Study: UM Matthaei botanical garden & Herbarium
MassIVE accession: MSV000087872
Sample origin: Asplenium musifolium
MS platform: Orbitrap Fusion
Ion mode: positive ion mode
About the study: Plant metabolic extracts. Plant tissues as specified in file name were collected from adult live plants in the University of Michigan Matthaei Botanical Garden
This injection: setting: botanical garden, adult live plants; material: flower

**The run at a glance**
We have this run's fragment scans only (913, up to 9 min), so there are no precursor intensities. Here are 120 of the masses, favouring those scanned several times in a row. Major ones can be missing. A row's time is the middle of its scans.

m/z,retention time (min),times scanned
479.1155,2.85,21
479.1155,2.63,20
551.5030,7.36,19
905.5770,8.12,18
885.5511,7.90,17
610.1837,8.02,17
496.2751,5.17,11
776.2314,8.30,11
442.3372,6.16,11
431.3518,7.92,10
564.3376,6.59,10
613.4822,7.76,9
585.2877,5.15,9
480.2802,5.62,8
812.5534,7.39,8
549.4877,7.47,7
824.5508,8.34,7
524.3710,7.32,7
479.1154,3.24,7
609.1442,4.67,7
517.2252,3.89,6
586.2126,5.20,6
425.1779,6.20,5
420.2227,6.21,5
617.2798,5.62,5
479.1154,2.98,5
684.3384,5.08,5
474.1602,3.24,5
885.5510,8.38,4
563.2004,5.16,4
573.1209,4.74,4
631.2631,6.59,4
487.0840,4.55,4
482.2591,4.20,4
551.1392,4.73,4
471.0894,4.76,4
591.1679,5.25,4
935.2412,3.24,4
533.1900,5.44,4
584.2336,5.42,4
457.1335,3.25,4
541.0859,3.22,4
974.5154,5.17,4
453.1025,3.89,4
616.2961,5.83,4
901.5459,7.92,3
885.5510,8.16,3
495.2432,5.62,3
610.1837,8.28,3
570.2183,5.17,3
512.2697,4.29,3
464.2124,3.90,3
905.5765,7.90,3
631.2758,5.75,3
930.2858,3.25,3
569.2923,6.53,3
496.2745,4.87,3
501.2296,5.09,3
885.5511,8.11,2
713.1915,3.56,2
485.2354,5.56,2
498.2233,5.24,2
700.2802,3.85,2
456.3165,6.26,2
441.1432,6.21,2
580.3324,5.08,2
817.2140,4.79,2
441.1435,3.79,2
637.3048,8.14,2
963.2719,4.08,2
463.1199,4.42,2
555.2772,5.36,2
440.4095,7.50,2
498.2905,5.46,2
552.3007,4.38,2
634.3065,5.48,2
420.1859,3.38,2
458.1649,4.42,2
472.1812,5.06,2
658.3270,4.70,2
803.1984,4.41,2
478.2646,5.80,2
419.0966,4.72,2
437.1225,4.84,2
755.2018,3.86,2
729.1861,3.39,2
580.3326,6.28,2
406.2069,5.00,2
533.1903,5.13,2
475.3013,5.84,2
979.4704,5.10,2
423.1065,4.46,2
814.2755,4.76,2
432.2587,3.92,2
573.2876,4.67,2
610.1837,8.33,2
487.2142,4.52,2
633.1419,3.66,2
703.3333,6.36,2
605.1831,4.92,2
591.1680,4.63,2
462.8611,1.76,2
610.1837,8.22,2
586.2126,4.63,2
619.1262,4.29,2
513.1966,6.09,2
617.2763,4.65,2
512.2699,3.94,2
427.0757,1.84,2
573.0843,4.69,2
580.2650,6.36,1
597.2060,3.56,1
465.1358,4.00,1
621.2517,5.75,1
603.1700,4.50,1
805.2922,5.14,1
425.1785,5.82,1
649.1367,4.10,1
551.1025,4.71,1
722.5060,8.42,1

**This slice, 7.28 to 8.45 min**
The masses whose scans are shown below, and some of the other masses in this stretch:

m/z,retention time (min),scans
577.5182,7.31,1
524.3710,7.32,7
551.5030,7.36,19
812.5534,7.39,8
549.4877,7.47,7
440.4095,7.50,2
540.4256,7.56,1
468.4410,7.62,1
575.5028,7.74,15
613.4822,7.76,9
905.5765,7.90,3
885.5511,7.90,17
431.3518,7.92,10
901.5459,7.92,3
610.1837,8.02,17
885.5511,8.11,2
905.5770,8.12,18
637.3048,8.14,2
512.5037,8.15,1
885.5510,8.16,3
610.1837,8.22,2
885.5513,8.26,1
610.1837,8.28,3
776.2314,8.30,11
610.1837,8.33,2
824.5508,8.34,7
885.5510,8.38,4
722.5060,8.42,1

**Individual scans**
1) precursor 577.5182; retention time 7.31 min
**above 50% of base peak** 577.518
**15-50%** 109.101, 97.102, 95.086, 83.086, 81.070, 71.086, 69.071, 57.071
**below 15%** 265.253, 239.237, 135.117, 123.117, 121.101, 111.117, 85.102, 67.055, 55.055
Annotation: Tentative composition C37H69O4+.
Fragment ions: 577.518 C37H69O4+ precursor | 265.253 C18H33O+ | 239.237 C16H31O+ | 135.117 C10H15+ | 123.117 C9H15+ | 121.101 C9H13+ | 111.117 C8H15+ | 109.101 C8H13+ | 97.102 C7H13+ | 95.086 C7H11+ | 85.102 C6H13+ | 83.086 C6H11+ | 81.070 C6H9+ | 71.086 C5H11+ | 69.071 C5H9+ | 67.055 C5H7+ | 57.071 C4H9+ | 55.055 C4H7+

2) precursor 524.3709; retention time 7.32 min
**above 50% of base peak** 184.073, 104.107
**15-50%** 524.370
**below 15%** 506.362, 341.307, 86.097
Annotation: Level 3: LPC 18:0 | C26H54NO7P | [M+H]+. The spectrum gives chain length, not branching or attachment site.
Fragment ions: 524.370 C26H55NO7P+ precursor | 506.362 C26H53NO6P+ loss of H2O | 184.073 C5H15NO4P+ | 104.107 C5H14NO+ | 86.097 C5H12N+

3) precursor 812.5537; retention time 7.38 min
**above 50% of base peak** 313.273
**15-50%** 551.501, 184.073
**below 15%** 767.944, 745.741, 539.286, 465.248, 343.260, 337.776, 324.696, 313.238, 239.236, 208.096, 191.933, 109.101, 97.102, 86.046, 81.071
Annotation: Level 3: SQDG 16:0_16:0 | C41H78O12S | [M+NH4]+. The spectrum gives chain length, not branching or attachment site.
Fragment ions: 313.273 C19H37O3+ | 313.238 C18H33O4+ | 239.236 C16H31O+ | 81.071 C6H9+

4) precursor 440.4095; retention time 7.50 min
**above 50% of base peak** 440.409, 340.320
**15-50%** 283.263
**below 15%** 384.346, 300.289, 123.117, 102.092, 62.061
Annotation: C27H54NO3+; most likely C27H53NO3 as [M+H]+. No structure assigned. (p = 0.97). Likely class: Fatty Acyls.
Fragment ions: 440.409 C27H54NO3+ precursor | 384.346 C23H46NO3+ loss of C4H8 | 340.320 C21H42NO2+ | 300.289 C18H38NO2+ | 283.263 C18H35O2+ | 102.092 C5H12NO+ | 62.061 C2H8NO+
Possible structures for C27H53NO3 [M+H]+ (probability): CCCCCCCCCCCCCCCC(=O)OCCN1C(C)(C)CC(O)CC1(C)C (in silico), p=20% | none of these, p=80%

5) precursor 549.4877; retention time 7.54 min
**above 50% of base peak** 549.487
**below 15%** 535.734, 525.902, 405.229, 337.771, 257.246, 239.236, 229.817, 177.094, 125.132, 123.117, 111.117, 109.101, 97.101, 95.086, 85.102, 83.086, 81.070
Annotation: Composition C35H65O4+; not identified further. (p = 0.99).
Fragment ions: 549.487 C35H65O4+ precursor | 239.236 C16H31O+ | 125.132 C9H17+ | 123.117 C9H15+ | 111.117 C8H15+ | 109.101 C8H13+ | 97.101 C7H13+ | 95.086 C7H11+ | 85.102 C6H13+ | 83.086 C6H11+ | 81.070 C6H9+

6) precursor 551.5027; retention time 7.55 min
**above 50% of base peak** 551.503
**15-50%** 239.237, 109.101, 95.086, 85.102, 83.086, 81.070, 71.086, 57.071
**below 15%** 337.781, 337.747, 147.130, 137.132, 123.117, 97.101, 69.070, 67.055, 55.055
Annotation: Composition C35H67O4+; not identified further. (p = 1.00). Likely class: Glycerolipids.
Fragment ions: 551.503 C35H67O4+ precursor | 239.237 C16H31O+ | 137.132 C10H17+ | 123.117 C9H15+ | 109.101 C8H13+ | 97.101 C7H13+ | 95.086 C7H11+ | 85.102 C6H13+ | 83.086 C6H11+ | 81.070 C6H9+ | 71.086 C5H11+ | 69.070 C5H9+ | 67.055 C5H7+ | 57.071 C4H9+ | 55.055 C4H7+

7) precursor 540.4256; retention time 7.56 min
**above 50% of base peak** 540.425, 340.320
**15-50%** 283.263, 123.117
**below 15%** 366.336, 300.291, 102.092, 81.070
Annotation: Composition C31H58NO6+; not identified further. (p = 0.99). Likely class: Fatty Acyls.
Fragment ions: 540.425 C31H58NO6+ precursor | 340.320 C21H42NO2+ | 283.263 C18H35O2+ | 123.117 C9H15+ | 102.092 C5H12NO+

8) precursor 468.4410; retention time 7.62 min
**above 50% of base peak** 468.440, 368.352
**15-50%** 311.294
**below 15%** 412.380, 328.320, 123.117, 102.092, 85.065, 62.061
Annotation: Likely CCCCCCCCCCCCCCCCCC(=O)OCCN1C(C)(C)CC(O)CC1(C)C or a close isomer (C29H57NO3, [M+H]+). (p = 0.71). Likely class: Fatty Acyls.
Fragment ions: 468.440 C29H58NO3+ precursor | 368.352 C23H46NO2+ | 328.320 C20H42NO2+ | 311.294 C20H39O2+ | 123.117 C9H15+ | 102.092 C5H12NO+ | 85.065 C5H9O+ | 62.061 C2H8NO+

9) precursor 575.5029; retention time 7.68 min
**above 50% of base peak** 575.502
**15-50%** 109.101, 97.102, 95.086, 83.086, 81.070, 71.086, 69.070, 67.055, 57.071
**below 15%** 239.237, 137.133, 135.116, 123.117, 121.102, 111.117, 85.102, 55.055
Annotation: C37H67O4+; most likely C37H68O5 as [M+H-H2O]+. No structure assigned. (p = 0.95). Likely class: Glycerolipids.
Fragment ions: 575.502 C37H67O4+ precursor | 239.237 C16H31O+ | 137.133 C10H17+ | 135.116 C10H15+ | 123.117 C9H15+ | 121.102 C9H13+ | 111.117 C8H15+ | 109.101 C8H13+ | 97.102 C7H13+ | 95.086 C7H11+ | 85.102 C6H13+ | 83.086 C6H11+ | 81.070 C6H9+ | 71.086 C5H11+ | 69.070 C5H9+ | 67.055 C5H7+ | 57.071 C4H9+ | 55.055 C4H7+

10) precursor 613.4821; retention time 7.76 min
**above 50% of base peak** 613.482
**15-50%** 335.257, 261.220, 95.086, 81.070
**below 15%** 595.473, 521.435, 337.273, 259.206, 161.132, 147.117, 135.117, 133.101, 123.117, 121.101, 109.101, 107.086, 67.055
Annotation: C39H65O5+; most likely C39H64O5 as [M+H]+. No structure assigned. (p = 0.97). Likely class: Glycerolipids.
Fragment ions: 613.482 C39H65O5+ precursor | 595.473 C39H63O4+ loss of H2O | 521.435 C36H57O2+ loss of C3H8O3 | 337.273 C21H37O3+ | 335.257 C21H35O3+ | 261.220 C18H29O+ | 259.206 C18H27O+ | 161.132 C12H17+ | 147.117 C11H15+ | 135.117 C10H15+ | 133.101 C10H13+ | 123.117 C9H15+ | 121.101 C9H13+ | 109.101 C8H13+ | 107.086 C8H11+ | 95.086 C7H11+ | 81.070 C6H9+ | 67.055 C5H7+

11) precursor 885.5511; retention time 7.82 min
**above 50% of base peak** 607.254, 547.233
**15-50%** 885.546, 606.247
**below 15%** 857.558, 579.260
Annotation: Tentatively Pheophytin-b, C=Cc1c(C)c2cc3nc(c4c5[nH]c(cc6nc(cc1[nH]2)C(C=O)=C6CC)c(C)c5C(=O)C4C(=O)OC)C(CCC(=O)OCC=C(C)CCCC(C)CCCC(C)CCCC(C)C)C3C or a related isomer (C55H72N4O6, [M+H]+). (p = 0.67). Likely class: Tetrapyrroles and derivatives.
Fragment ions: 885.546 C55H73N4O6+ precursor | 857.558 C54H73N4O5+ loss of CO | 607.254 C35H35N4O6+ | 606.247 C35H34N4O6+• | 579.260 C34H35N4O5+ | 547.233 C33H31N4O4+

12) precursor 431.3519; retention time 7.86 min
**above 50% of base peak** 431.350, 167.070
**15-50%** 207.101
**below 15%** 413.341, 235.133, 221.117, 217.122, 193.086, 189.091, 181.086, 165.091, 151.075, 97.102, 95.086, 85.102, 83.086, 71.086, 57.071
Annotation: Composition C28H47O3+; not identified further. (p = 0.99). Likely class: Prenol lipids.
Fragment ions: 431.350 C28H47O3+ precursor | 413.341 C28H45O2+ loss of H2O | 235.133 C14H19O3+ | 221.117 C13H17O3+ | 217.122 C14H17O2+ | 207.101 C12H15O3+ | 193.086 C11H13O3+ | 189.091 C12H13O2+ | 181.086 C10H13O3+ | 167.070 C9H11O3+ | 165.091 C10H13O2+ | 151.075 C9H11O2+ | 97.102 C7H13+ | 95.086 C7H11+ | 85.102 C6H13+ | 83.086 C6H11+ | 71.086 C5H11+ | 57.071 C4H9+

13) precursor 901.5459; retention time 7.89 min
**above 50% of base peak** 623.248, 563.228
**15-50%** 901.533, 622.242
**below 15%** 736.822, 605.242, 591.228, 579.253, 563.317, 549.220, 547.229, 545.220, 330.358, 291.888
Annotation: Tentatively C=CC1=C(C)C2=NC1=CC1=NC(=C(CC)C1=CO)C=c1[nH]c3c(c1C)C(=O)C(O)(C(=O)OC)C=3C1=NC(=C2)C(C)C1CCC(=O)OCC=C(C)CCCC(C)CCCC(C)CCCC(C)C or a related isomer (C55H72N4O7, [M+H]+). (p = 0.50).
Fragment ions: 623.248 C35H35N4O7+ | 622.242 C35H34N4O7+• | 605.242 C35H33N4O6+ | 563.228 C33H31N4O5+

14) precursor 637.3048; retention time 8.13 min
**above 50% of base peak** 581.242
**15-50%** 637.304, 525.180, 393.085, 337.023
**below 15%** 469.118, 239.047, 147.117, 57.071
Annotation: C37H41N4O6+; most likely C37H40N4O6 as [M+H]+. No structure assigned. (p = 0.80). Likely class: Tetrapyrroles and derivatives. A better scan would help confirm this.
Fragment ions: 637.304 C37H41N4O6+ precursor | 581.242 C33H33N4O6+ loss of C4H8 | 525.180 C29H25N4O6+ | 393.085 C19H13N4O6+ | 147.117 C11H15+ | 57.071 C4H9+
Possible structures for C37H40N4O6 [M+H]+ (probability): C=Cc1c(C)c2cc3nc(c(CC(=O)OC)c4nc(cc5[nH]c(cc1[nH]2)c(C)c5CC)C(C)=C4C(=O)OC)C(=CCC(=O)OC)C3C, p=21% | C=Cc1c(C)c2cc3nc(c(CCC(=O)OC)c4nc(cc5[nH]c(cc1[nH]2)c(C)c5CC)C(C)=C4C(=O)OC)C(CCC(=O)O)=C3C, p=3% | none of these, p=76%

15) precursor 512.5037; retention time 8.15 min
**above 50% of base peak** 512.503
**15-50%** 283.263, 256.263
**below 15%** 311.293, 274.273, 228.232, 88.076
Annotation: Composition C32H66NO3+; not identified further. (p = 0.99).
Fragment ions: 512.503 C32H66NO3+ precursor | 311.293 C20H39O2+ | 283.263 C18H35O2+ | 274.273 C16H36NO2+ | 256.263 C16H34NO+ | 228.232 C14H30NO+

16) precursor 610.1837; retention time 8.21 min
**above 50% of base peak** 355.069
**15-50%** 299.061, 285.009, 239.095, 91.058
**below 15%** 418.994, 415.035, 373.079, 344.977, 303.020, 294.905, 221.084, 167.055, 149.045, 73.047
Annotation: Likely siloxane background ion. (p = 0.95)

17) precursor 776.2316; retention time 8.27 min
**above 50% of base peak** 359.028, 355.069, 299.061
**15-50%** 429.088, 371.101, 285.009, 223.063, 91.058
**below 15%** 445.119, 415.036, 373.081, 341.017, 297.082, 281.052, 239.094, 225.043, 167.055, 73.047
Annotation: Likely siloxane background ion. (p = 0.95)

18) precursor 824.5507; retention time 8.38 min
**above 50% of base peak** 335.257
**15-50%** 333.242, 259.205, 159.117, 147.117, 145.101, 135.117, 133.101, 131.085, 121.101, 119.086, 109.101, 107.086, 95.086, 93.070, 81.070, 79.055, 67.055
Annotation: By mass alone: 159.117 C12H15+, 147.117 C11H15+, 145.101 C11H13+, 135.117 C10H15+, 133.101 C10H13+, 131.085 C10H11+, 121.101 C9H13+, 119.086 C9H11+, 109.101 C8H13+, 107.086 C8H11+, 95.086 C7H11+, 93.070 C7H9+, 81.070 C6H9+, 79.055 C6H7+, 67.055 C5H7+. Formula: undetermined. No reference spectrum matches.

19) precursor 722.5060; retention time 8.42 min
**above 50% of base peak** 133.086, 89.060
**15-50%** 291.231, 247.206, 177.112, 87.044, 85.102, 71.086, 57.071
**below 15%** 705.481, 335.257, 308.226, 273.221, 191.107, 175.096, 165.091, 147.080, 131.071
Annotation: Tentatively CCCCCCCCCc1ccc(OCCOCCOCCOCCOCCOCCOCCOCCOCCOCCOCCO)cc1 or a related isomer (C37H68O12, [M+NH4]+). (p = 0.52). Likely class: Phenol ethers.
Fragment ions: 705.481 C37H69O12+ loss of NH3 | 335.257 C21H35O3+ | 291.231 C19H31O2+ | 273.221 C19H29O+ | 247.206 C17H27O+ | 191.107 C12H15O2+ | 177.112 C8H17O4+ | 175.096 C8H15O4+ | 165.091 C10H13O2+ | 133.086 C6H13O3+ | 131.071 C6H11O3+ | 89.060 C4H9O2+ | 87.044 C4H7O2+ | 85.102 C6H13+ | 71.086 C5H11+ | 57.071 C4H9+
Possible structures for C37H68O12 [M+NH4]+ (probability): CCCCCCCCCc1ccc(OCCOCCOCCOCCOCCOCCOCCOCCOCCOCCOCCO)cc1, p=37% | CCCCCCC(C)(C)c1ccc(OCCOCCOCCOCCOCCOCCOCCOCCOCCOCCOCCO)cc1, p=11% | CCC(C)CCC(CC)c1ccc(OCCOCCOCCOCCOCCOCCOCCOCCOCCOCCOCCO)cc1, p=6% | none of these, p=46%

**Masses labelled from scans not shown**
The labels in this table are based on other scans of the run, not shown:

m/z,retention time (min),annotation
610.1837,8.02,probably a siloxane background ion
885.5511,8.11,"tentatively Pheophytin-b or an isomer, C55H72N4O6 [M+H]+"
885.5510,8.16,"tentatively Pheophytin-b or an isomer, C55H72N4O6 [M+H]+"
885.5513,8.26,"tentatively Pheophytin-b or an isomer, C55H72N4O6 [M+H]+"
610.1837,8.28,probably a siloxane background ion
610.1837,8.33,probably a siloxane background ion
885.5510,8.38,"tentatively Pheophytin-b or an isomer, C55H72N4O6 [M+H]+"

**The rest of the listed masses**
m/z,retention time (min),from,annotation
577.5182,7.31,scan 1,tentatively C37H69O4+
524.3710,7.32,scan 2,"LPC 18:0, C26H54NO7P [M+H]+"
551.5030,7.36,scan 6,C35H67O4+
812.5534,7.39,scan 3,"SQDG 16:0_16:0, C41H78O12S [M+NH4]+"
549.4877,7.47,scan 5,C35H65O4+
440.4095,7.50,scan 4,probably C27H53NO3 [M+H]+
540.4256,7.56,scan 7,C31H58NO6+
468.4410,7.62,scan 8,"likely CCCCCCCCCCCCCCCCCC(=O)OCCN1C(C)(C)CC(O)CC1(C)C or an isomer, C29H57NO3 [M+H]+, usually a lab contaminant"
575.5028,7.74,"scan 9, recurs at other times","probably C37H68O5 [M+H-H2O]+ (perhaps background, or a peak's tail)"
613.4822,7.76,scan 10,probably C39H64O5 [M+H]+
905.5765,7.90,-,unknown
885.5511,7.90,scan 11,"tentatively Pheophytin-b or an isomer, C55H72N4O6 [M+H]+"
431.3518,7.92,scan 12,C28H47O3+
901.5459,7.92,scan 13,"tentatively C=CC1=C(C)C2=NC1=CC1=NC(=C(CC)C1=CO)C=c1[nH]c3c(c1C)C(=O)C(O)(C(=O)OC)C=3C1=NC(=C2)C(C)C1CCC(=O)OCC=C(C)CCCC(C)CCCC(C)CCCC(C)C or an isomer, C55H72N4O7 [M+H]+"
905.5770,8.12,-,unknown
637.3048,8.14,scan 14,probably C37H40N4O6 [M+H]+
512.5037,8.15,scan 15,C32H66NO3+
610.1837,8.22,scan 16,probably a siloxane background ion
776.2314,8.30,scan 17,probably a siloxane background ion
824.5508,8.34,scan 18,unknown
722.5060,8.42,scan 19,"tentatively CCCCCCCCCc1ccc(OCCOCCOCCOCCOCCOCCOCCOCCOCCOCCOCCO)cc1 or an isomer, C37H68O12 [M+NH4]+, usually a lab contaminant"